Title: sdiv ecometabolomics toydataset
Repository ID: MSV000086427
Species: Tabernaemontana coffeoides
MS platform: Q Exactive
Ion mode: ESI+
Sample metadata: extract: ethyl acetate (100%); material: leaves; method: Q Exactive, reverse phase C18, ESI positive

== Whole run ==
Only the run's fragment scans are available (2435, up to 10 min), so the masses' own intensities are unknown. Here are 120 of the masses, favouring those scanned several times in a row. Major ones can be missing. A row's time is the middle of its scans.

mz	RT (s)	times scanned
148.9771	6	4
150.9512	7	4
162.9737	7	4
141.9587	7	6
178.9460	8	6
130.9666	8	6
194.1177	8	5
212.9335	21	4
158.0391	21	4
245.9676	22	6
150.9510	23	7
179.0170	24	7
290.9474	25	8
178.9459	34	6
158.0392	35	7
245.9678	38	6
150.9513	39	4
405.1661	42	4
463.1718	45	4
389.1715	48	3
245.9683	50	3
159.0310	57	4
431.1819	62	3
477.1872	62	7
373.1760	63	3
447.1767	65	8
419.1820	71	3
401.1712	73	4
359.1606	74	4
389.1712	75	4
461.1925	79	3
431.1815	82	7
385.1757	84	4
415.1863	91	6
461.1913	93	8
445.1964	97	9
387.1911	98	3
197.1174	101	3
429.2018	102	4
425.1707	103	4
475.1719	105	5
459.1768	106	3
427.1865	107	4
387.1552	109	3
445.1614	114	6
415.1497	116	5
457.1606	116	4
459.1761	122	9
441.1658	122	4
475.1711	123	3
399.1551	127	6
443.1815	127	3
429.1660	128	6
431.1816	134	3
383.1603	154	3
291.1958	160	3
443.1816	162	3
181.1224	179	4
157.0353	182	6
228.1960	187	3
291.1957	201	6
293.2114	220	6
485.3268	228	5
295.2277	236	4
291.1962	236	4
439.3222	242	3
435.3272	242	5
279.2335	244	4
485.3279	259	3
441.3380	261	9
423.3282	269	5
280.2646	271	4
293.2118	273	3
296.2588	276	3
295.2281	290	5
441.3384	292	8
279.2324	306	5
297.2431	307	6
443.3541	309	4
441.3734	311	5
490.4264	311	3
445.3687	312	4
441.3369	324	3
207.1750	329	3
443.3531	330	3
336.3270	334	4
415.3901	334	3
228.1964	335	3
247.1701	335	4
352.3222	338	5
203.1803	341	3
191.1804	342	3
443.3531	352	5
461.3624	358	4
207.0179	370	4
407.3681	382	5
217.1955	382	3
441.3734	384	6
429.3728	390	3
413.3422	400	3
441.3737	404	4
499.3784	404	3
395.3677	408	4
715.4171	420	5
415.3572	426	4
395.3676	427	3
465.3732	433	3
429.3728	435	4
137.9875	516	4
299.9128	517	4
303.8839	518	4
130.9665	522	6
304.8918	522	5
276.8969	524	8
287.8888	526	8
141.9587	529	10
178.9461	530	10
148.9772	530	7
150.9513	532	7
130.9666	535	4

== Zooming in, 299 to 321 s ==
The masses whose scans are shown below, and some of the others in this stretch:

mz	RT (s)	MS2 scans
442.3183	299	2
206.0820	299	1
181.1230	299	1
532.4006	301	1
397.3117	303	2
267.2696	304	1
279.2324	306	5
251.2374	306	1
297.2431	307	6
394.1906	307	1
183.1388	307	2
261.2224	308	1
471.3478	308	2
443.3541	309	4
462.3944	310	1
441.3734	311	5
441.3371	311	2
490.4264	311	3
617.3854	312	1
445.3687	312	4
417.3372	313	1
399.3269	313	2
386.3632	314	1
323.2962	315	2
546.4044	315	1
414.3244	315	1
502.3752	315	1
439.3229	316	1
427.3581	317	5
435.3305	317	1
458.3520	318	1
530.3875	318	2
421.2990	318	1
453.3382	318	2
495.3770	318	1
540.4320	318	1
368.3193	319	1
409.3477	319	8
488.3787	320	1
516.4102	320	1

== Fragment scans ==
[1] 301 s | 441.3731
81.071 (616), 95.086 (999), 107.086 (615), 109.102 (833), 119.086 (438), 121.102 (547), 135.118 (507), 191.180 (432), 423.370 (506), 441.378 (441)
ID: Likely formula C30H48O2 ([M+H]+, ion C30H49O2+). Class: Prenol lipids.
Peak assignments: 81.071 C6H9+; 95.086 C7H11+; 107.086 C8H11+; 109.102 C8H13+; 119.086 C9H11+; 135.118 C10H15+; 191.180 C14H23+; 441.378 C30H49O2+ precursor
Possible structures for C30H48O2 [M+H]+ (probability): allobetulone, CC1(C)CCC23CCC4(C)C(CCC5C6(C)CCC(=O)C(C)(C)C6CCC54C)C2C1OC3 0.08; Canophyllal, CC1C(=O)CCC2C1(C)CCC1C2(C)CCC2(C)C3CC(C)(C)CCC3(C=O)CCC12C 0.06; something else 0.86

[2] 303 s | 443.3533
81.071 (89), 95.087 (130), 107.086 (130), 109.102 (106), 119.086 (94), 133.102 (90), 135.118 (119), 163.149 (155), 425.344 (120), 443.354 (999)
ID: Level 3: related to the [M+H]+ ion of 22-Hydoxy-2-hopen-1-one, CC(C)(O)C1CCC2(C)C1CCC1(C)C2CCC2C3(C)C(=O)C=CC(C)(C)C3CCC21C, with +O -CH2 (+1.9793 Da). (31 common, 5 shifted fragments) So [M+H]+ of C29H46O3. The scaffold is a hypothesis.
Peak assignments: 81.071 C6H9+; 95.087 C7H11+; 107.086 C8H11+; 109.102 C8H13+; 119.086 C9H11+; 133.102 C10H13+; 135.118 C10H15+; 163.149 C12H19+; 425.344 C29H45O2+; 443.354 C29H47O3+ precursor

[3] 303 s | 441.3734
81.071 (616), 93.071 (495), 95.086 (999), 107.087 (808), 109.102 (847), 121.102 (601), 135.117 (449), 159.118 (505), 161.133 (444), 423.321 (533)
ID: Likely formula C30H48O2 ([M+H]+, ion C30H49O2+). Class: Prenol lipids.
Peak assignments: 81.071 C6H9+; 93.071 C7H9+; 95.086 C7H11+; 107.087 C8H11+; 109.102 C8H13+; 135.117 C10H15+; 159.118 C12H15+; 161.133 C12H17+
Possible structures for C30H48O2 [M+H]+ (probability): allobetulone, CC1(C)CCC23CCC4(C)C(CCC5C6(C)CCC(=O)C(C)(C)C6CCC54C)C2C1OC3 0.08; Canophyllal, CC1C(=O)CCC2C1(C)CCC1C2(C)CCC2(C)C3CC(C)(C)CCC3(C=O)CCC12C 0.06; something else 0.86

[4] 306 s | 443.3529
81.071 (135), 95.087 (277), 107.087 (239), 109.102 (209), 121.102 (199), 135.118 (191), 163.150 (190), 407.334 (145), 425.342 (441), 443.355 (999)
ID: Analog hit: Deoxycholic acid | CC(CCC(=O)O)C1CCC2C3CCC4CC(O)CCC4(C)C3CC(O)C12C | [M+H-H2O]+ | delta +68.0626 | +C5H8. 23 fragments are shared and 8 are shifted. That gives C29H47O3+. The scaffold is a hypothesis.
Peak assignments: 81.071 C6H9+; 95.087 C7H11+; 107.087 C8H11+; 109.102 C8H13+; 135.118 C10H15+; 163.150 C12H19+; 407.334 C29H43O+; 425.342 C29H45O2+; 443.355 C29H47O3+ precursor

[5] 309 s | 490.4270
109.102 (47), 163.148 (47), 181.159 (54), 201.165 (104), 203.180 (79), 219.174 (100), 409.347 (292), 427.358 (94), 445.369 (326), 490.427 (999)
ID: The ion is C31H56NO3+.
Peak assignments: 109.102 C8H13+; 163.148 C12H19+; 181.159 C12H21O+; 201.165 C15H21+; 203.180 C15H23+; 219.174 C15H23O+; 409.347 C29H45O+; 427.358 C29H47O2+; 445.369 C29H49O3+; 490.427 C31H56NO3+ precursor

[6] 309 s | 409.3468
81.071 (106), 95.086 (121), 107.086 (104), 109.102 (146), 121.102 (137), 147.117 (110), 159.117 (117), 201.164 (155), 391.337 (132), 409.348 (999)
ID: Best ion formula, uncertain: C29H45O+.
Peak assignments: 81.071 C6H9+; 95.086 C7H11+; 107.086 C8H11+; 109.102 C8H13+; 147.117 C11H15+; 159.117 C12H15+; 201.164 C15H21+; 391.337 C29H43+; 409.348 C29H45O+ precursor

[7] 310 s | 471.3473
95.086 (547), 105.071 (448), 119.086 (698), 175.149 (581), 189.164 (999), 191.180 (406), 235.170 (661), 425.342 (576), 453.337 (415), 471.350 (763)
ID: Tentative: enoxolone (C30H46O4, [M+H]+), CC1(C(=O)O)CCC2(C)CCC3(C)C(=CC(=O)C4C5(C)CCC(O)C(C)(C)C5CCC43C)C2C1, or a close isomer. The isomer CC1(C(=O)O)CCC2(C)CCC3(C)C(=C2C1)CC(=O)C1C2(C)CCC(O)C(C)(C)C2CCC13C fits about as well.
Peak assignments: 95.086 C7H11+; 105.071 C8H9+; 119.086 C9H11+; 175.149 C13H19+; 189.164 C14H21+; 191.180 C14H23+; 235.170 C15H23O2+; 425.342 C29H45O2+; 453.337 C30H45O3+; 471.350 C30H47O4+ precursor

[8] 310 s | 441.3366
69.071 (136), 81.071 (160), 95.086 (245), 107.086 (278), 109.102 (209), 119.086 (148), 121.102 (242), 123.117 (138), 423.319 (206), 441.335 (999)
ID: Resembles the [M+H-H2O]+ spectrum of enoxolone (CC1(C(=O)O)CCC2(C)CCC3(C)C(=CC(=O)C4C5(C)CCC(O)C(C)(C)C5CCC43C)C2C1, m/z 453.3363); the precursor differs by -C. 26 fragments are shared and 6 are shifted. That gives C29H45O3+. The link is tentative.
Peak assignments: 69.071 C5H9+; 81.071 C6H9+; 95.086 C7H11+; 107.086 C8H11+; 109.102 C8H13+; 119.086 C9H11+; 123.117 C9H15+; 441.335 C29H45O3+ precursor

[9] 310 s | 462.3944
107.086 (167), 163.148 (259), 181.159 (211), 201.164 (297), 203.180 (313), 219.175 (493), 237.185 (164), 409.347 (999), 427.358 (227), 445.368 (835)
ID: The ion is C29H52NO3+.
Peak assignments: 107.086 C8H11+; 163.148 C12H19+; 181.159 C12H21O+; 201.164 C15H21+; 203.180 C15H23+; 219.175 C15H23O+; 237.185 C15H25O2+; 409.347 C29H45O+; 427.358 C29H47O2+; 445.368 C29H49O3+

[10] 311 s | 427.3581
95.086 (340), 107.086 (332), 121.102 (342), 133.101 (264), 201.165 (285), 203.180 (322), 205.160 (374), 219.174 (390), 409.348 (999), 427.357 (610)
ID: The ion is C29H47O2+.
Peak assignments: 95.086 C7H11+; 107.086 C8H11+; 133.101 C10H13+; 201.165 C15H21+; 203.180 C15H23+; 205.160 C14H21O+; 219.174 C15H23O+; 409.348 C29H45O+; 427.357 C29H47O2+ precursor

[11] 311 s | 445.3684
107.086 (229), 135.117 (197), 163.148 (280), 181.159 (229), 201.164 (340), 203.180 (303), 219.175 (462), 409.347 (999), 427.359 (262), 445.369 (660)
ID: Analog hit: Panaxadiol | CC1(C)CCCC(C)(C2CCC3(C)C2C(O)CC2C4(C)CCC(O)C(C)(C)C4CCC23C)O1 | [M+H-H2O]+ | delta +1.9793 | +O -CH2. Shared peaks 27, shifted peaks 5. Ion formula C29H49O3+. The formula is firmer than the structure.
Peak assignments: 107.086 C8H11+; 135.117 C10H15+; 163.148 C12H19+; 201.164 C15H21+; 203.180 C15H23+; 219.175 C15H23O+; 409.347 C29H45O+; 427.359 C29H47O2+; 445.369 C29H49O3+ precursor

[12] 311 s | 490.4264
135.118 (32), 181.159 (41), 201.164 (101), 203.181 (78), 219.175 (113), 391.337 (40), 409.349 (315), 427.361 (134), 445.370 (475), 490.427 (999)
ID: The ion is C31H56NO3+.
Peak assignments: 135.118 C10H15+; 181.159 C12H21O+; 201.164 C15H21+; 203.181 C15H23+; 219.175 C15H23O+; 391.337 C29H43+; 409.349 C29H45O+; 427.361 C29H47O2+; 445.370 C29H49O3+; 490.427 C31H56NO3+ precursor

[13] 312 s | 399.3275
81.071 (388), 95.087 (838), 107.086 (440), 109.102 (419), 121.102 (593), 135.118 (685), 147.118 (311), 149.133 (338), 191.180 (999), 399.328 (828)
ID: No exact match. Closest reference: Obeticholic acid, CCC1C(O)C2C3CCC(C(C)CCC(=O)O)C3(C)CCC2C2(C)CCC(O)CC12 ([M+H-2H2O]+ 385.3101), shifted by +14.0157 (+CH2). 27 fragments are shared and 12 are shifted. Ion formula C27H43O2+. Probably one more CH2 (methylated form or homolog); the site is not known.
Peak assignments: 81.071 C6H9+; 95.087 C7H11+; 107.086 C8H11+; 109.102 C8H13+; 135.118 C10H15+; 147.118 C11H15+; 149.133 C11H17+; 191.180 C14H23+; 399.328 C27H43O2+ precursor

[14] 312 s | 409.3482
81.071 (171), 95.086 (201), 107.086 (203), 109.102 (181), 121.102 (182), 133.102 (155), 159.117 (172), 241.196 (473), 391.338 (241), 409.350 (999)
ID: The ion is C29H45O+.
Peak assignments: 81.071 C6H9+; 95.086 C7H11+; 107.086 C8H11+; 109.102 C8H13+; 133.102 C10H13+; 159.117 C12H15+; 241.196 C18H25+; 391.338 C29H43+; 409.350 C29H45O+ precursor

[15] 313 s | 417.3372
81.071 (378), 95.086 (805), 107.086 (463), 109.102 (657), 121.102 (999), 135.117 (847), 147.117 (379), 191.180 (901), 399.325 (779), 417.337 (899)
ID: Level 3: related to the [M+H-H2O]+ ion of ChenoDeoxyCholic acid, CC(CCC(=O)O)C1CCC2C3C(O)CC4CC(O)CCC4(C)C3CCC12C, with +C3H6 (+42.0470 Da). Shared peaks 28, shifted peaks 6. Ion formula C27H45O3+. The scaffold is a hypothesis.
Peak assignments: 81.071 C6H9+; 95.086 C7H11+; 107.086 C8H11+; 109.102 C8H13+; 135.117 C10H15+; 147.117 C11H15+; 191.180 C14H23+; 399.325 C27H43O2+; 417.337 C27H45O3+ precursor

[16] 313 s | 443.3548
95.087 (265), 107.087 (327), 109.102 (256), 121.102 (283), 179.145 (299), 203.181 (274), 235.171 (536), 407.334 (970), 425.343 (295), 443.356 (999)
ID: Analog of 22-Hydoxy-2-hopen-1-one (CC(C)(O)C1CCC2(C)C1CCC1(C)C2CCC2C3(C)C(=O)C=CC(C)(C)C3CCC21C); mass difference +1.9793, +O -CH2. (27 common, 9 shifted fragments) So [M+H]+ of C29H46O3. The link is tentative.
Peak assignments: 95.087 C7H11+; 107.087 C8H11+; 109.102 C8H13+; 179.145 C12H19O+; 203.181 C15H23+; 235.171 C15H23O2+; 407.334 C29H43O+; 425.343 C29H45O2+; 443.356 C29H47O3+ precursor

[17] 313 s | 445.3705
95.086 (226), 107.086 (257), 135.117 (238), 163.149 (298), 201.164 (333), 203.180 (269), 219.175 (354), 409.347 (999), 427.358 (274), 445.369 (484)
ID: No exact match. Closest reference: Panaxadiol, CC1(C)CCCC(C)(C2CCC3(C)C2C(O)CC2C4(C)CCC(O)C(C)(C)C4CCC23C)O1 ([M+H-H2O]+ 443.3884), shifted by +1.9793 (+O -CH2). 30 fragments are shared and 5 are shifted. That gives C29H49O3+. The scaffold is a hypothesis.
Peak assignments: 95.086 C7H11+; 107.086 C8H11+; 135.117 C10H15+; 163.149 C12H19+; 201.164 C15H21+; 203.180 C15H23+; 219.175 C15H23O+; 409.347 C29H45O+; 427.358 C29H47O2+; 445.369 C29H49O3+ precursor

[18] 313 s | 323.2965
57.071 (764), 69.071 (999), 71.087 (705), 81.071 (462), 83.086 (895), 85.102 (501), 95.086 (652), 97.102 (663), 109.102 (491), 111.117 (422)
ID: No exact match. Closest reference: FA 18:2 ([M+H]+ 281.2475), shifted by +42.0470 (+C3H6). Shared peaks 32, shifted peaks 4. Likely C21H38O2, observed as [M+H]+. Most simply C3H6 more (longer chain), position undetermined. Treat the relationship as a lead only.
Peak assignments: 57.071 C4H9+; 69.071 C5H9+; 71.087 C5H11+; 81.071 C6H9+; 83.086 C6H11+; 85.102 C6H13+; 95.086 C7H11+; 97.102 C7H13+; 109.102 C8H13+; 111.117 C8H15+

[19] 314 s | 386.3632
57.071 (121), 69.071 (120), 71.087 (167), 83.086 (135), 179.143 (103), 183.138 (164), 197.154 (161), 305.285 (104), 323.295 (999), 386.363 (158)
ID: The ion is C23H48NO3+.
Peak assignments: 57.071 C4H9+; 69.071 C5H9+; 71.087 C5H11+; 83.086 C6H11+; 179.143 C12H19O+; 183.138 C11H19O2+; 197.154 C12H21O2+; 305.285 C21H37O+; 323.295 C21H39O2+; 386.363 C23H48NO3+ precursor

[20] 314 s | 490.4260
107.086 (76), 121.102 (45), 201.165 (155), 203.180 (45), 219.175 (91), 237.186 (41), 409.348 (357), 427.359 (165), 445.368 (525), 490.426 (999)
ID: The ion is C31H56NO3+.
Peak assignments: 107.086 C8H11+; 201.165 C15H21+; 203.180 C15H23+; 219.175 C15H23O+; 237.186 C15H25O2+; 409.348 C29H45O+; 427.359 C29H47O2+; 445.368 C29H49O3+; 490.426 C31H56NO3+ precursor

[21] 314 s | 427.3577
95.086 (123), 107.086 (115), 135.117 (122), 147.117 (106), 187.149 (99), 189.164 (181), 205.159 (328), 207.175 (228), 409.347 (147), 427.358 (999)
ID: Level 3: related to the [M+H-H2O]+ ion of Protopanaxadiol, CC(C)=CCCC(C)(O)C1CCC2(C)C1C(O)CC1C3(C)CCC(O)C(C)(C)C3CCC12C, with -CH4 (-16.0313 Da). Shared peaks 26, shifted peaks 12. That gives C29H47O2+. The link is tentative.
Peak assignments: 95.086 C7H11+; 107.086 C8H11+; 135.117 C10H15+; 147.117 C11H15+; 187.149 C14H19+; 189.164 C14H21+; 205.159 C14H21O+; 207.175 C14H23O+; 409.347 C29H45O+; 427.358 C29H47O2+ precursor

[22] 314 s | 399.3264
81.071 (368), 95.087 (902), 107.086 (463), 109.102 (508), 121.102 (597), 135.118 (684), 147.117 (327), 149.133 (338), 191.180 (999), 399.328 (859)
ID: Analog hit: Obeticholic acid | CCC1C(O)C2C3CCC(C(C)CCC(=O)O)C3(C)CCC2C2(C)CCC(O)CC12 | [M+H-2H2O]+ | delta +14.0157 | +CH2. (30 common, 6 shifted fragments) That gives C27H43O2+. Reads as one more CH2 (methylated form or homolog). The formula is firmer than the structure.
Peak assignments: 81.071 C6H9+; 95.087 C7H11+; 107.086 C8H11+; 109.102 C8H13+; 135.118 C10H15+; 147.117 C11H15+; 149.133 C11H17+; 191.180 C14H23+; 399.328 C27H43O2+ precursor

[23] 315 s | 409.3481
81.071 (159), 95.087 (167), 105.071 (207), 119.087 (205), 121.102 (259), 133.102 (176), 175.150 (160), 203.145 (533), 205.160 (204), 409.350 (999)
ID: The ion is C29H45O+.
Peak assignments: 81.071 C6H9+; 95.087 C7H11+; 105.071 C8H9+; 119.087 C9H11+; 133.102 C10H13+; 175.150 C13H19+; 203.145 C14H19O+; 205.160 C14H21O+; 409.350 C29H45O+ precursor

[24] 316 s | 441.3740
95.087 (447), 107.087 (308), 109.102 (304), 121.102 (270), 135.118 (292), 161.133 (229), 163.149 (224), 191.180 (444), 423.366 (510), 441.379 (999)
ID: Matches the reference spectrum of 22-Hydoxy-2-hopen-1-one. Formula C30H48O2, ion [M+H]+, structure C1CC2C(C)(C)C=CC(=O)C2(C)C2CCC3C4(C)CCC(C(C)(C)O)C4CCC3(C)C12C.
Peak assignments: 95.087 C7H11+; 107.087 C8H11+; 109.102 C8H13+; 135.118 C10H15+; 161.133 C12H17+; 163.149 C12H19+; 191.180 C14H23+; 423.366 C30H47O+; 441.379 C30H49O2+ precursor

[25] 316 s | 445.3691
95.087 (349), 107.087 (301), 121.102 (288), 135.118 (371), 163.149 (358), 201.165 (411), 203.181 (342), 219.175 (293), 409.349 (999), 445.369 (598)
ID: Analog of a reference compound (CC(=O)OC(C)(C)C1CCC(C)(C2CCC3(C)C2CCC2C4(C)CCC(O)C(C)(C)C4CCC23C)O1); mass difference -58.0419, -C3H6O. (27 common, 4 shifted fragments) Formula C29H48O3, [M+H]+. The scaffold is a hypothesis.
Peak assignments: 95.087 C7H11+; 107.087 C8H11+; 135.118 C10H15+; 163.149 C12H19+; 201.165 C15H21+; 203.181 C15H23+; 219.175 C15H23O+; 409.349 C29H45O+; 445.369 C29H49O3+ precursor

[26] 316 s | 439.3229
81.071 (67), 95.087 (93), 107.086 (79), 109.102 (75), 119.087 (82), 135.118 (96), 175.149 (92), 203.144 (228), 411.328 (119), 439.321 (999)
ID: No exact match. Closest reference: a known compound, CC(=CCCC(C)C1CCC2(C)C3=CCC4C(C)(C)C(=O)CCC4(C)C3CCC12C)C(=O)O ([M+H-H2O]+ 437.3414), shifted by +1.9793 (+O -CH2). (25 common, 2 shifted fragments) Ion formula C29H43O3+. The link is tentative.
Peak assignments: 81.071 C6H9+; 95.087 C7H11+; 107.086 C8H11+; 109.102 C8H13+; 119.087 C9H11+; 135.118 C10H15+; 175.149 C13H19+; 203.144 C14H19O+; 439.321 C29H43O3+ precursor

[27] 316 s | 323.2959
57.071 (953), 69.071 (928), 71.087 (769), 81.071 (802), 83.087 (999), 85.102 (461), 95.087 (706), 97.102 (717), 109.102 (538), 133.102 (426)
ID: The ion is C21H39O2+.
Peak assignments: 57.071 C4H9+; 69.071 C5H9+; 71.087 C5H11+; 81.071 C6H9+; 83.087 C6H11+; 85.102 C6H13+; 95.087 C7H11+; 97.102 C7H13+; 109.102 C8H13+; 133.102 C10H13+

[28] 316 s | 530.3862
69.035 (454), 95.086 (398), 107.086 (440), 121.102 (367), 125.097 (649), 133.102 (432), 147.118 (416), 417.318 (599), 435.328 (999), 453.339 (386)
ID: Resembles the [M+NH4]+ spectrum of Alisol B 23-acetate (CC(=O)OC(CC(C)C1=C2CC(O)C3C4(C)CCC(=O)C(C)(C)C4CCC3(C)C2(C)CC1)C1OC1(C)C, m/z 532.3997); the precursor differs by -H2. 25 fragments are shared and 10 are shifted. Likely C32H48O5, observed as [M+NH4]+. The scaffold is a hypothesis.
Peak assignments: 95.086 C7H11+; 107.086 C8H11+; 125.097 C8H13O+; 133.102 C10H13+; 147.118 C11H15+; 417.318 C30H41O+; 435.328 C30H43O2+

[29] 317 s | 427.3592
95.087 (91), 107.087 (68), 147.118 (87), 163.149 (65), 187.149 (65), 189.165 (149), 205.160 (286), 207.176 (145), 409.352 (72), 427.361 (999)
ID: The ion is C29H47O2+. Class: Prenol lipids.
Peak assignments: 95.087 C7H11+; 107.087 C8H11+; 147.118 C11H15+; 163.149 C12H19+; 187.149 C14H19+; 189.165 C14H21+; 205.160 C14H21O+; 207.176 C14H23O+; 427.361 C29H47O2+ precursor

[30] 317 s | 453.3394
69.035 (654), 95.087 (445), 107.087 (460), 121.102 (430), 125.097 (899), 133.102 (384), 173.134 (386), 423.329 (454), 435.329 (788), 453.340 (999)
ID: The ion is C30H45O3+.
Peak assignments: 69.035 C4H5O+; 95.087 C7H11+; 107.087 C8H11+; 125.097 C8H13O+; 133.102 C10H13+; 173.134 C13H17+; 423.329 C29H43O2+; 435.329 C30H43O2+; 453.340 C30H45O3+ precursor

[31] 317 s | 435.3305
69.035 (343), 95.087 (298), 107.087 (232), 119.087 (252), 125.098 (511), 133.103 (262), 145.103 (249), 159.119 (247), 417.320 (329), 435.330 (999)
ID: The ion is C30H43O2+.
Peak assignments: 125.098 C8H13O+; 133.103 C10H13+; 145.103 C11H13+; 159.119 C12H15+; 417.320 C30H41O+; 435.330 C30H43O2+ precursor

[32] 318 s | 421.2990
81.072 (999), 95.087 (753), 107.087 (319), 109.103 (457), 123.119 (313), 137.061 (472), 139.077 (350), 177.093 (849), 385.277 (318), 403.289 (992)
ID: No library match. No confident formula. Losses from the precursor: H2O to 403.289. Low-mass fragments fit 139.077 C8H11O2+, 137.061 C8H9O2+, 123.119 C9H15+, 109.103 C8H13+.

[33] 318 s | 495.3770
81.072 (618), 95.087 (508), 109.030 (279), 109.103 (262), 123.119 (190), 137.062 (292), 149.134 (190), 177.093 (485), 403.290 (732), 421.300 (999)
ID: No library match. No confident formula. Low-mass fragments fit 149.134 C11H17+, 109.103 C8H13+, 109.030 C6H5O2+.

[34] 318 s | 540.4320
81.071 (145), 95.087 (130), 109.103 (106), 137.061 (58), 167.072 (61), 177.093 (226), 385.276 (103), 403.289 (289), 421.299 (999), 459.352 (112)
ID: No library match. No confident formula. Low-mass fragments fit 109.103 C8H13+, 95.087 C7H11+, 81.071 C6H9+.

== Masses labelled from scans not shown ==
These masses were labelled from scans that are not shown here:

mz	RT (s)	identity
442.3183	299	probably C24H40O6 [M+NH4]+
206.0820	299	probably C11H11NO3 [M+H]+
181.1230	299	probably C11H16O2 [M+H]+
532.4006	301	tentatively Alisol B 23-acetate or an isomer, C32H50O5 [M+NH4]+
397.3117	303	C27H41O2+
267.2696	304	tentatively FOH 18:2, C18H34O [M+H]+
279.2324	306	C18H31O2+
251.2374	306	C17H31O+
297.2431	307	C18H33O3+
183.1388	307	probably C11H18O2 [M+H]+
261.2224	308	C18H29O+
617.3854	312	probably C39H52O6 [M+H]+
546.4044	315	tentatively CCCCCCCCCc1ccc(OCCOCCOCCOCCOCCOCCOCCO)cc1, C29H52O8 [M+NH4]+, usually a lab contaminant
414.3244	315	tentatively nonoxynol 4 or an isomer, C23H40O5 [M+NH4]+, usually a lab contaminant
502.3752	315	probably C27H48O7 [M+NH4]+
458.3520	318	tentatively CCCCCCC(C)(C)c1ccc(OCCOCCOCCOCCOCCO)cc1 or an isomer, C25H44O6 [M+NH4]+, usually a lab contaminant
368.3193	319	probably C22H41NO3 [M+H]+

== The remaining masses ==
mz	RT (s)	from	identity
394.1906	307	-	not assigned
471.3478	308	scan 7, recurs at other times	tentatively enoxolone or an isomer, C30H46O4 [M+H]+ (perhaps background, or a peak's tail)
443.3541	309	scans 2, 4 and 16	probably C29H46O3 [M+H]+
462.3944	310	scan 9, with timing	probably [M+NH4]+ of the molecule that gives 445.3687 (C29H48O3)
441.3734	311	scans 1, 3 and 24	putatively 22-Hydoxy-2-hopen-1-one, C30H48O2 [M+H]+
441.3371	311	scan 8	C29H45O3+
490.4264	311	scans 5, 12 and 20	C31H56NO3+
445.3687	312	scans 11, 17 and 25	probably C29H48O3 [M+H]+
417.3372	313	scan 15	C27H45O3+
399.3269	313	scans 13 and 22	C27H43O2+
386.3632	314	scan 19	C23H48NO3+
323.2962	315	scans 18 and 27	probably C21H38O2 [M+H]+
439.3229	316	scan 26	C29H43O3+
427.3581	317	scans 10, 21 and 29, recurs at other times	C29H47O2+ (perhaps background, or a peak's tail)
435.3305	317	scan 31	C30H43O2+
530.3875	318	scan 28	probably C32H48O5 [M+NH4]+
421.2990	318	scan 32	not assigned
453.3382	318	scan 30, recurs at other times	C30H45O3+ (perhaps background, or a peak's tail)
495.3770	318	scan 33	not assigned
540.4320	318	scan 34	not assigned
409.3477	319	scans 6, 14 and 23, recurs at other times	tentatively C29H45O+ (perhaps background, or a peak's tail)
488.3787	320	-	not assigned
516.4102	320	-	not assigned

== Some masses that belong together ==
- At 312 s, 2 masses probably come from one molecule, C29H48O3: 445.3687 [M+H]+ and 462.3944 [M+NH4]+.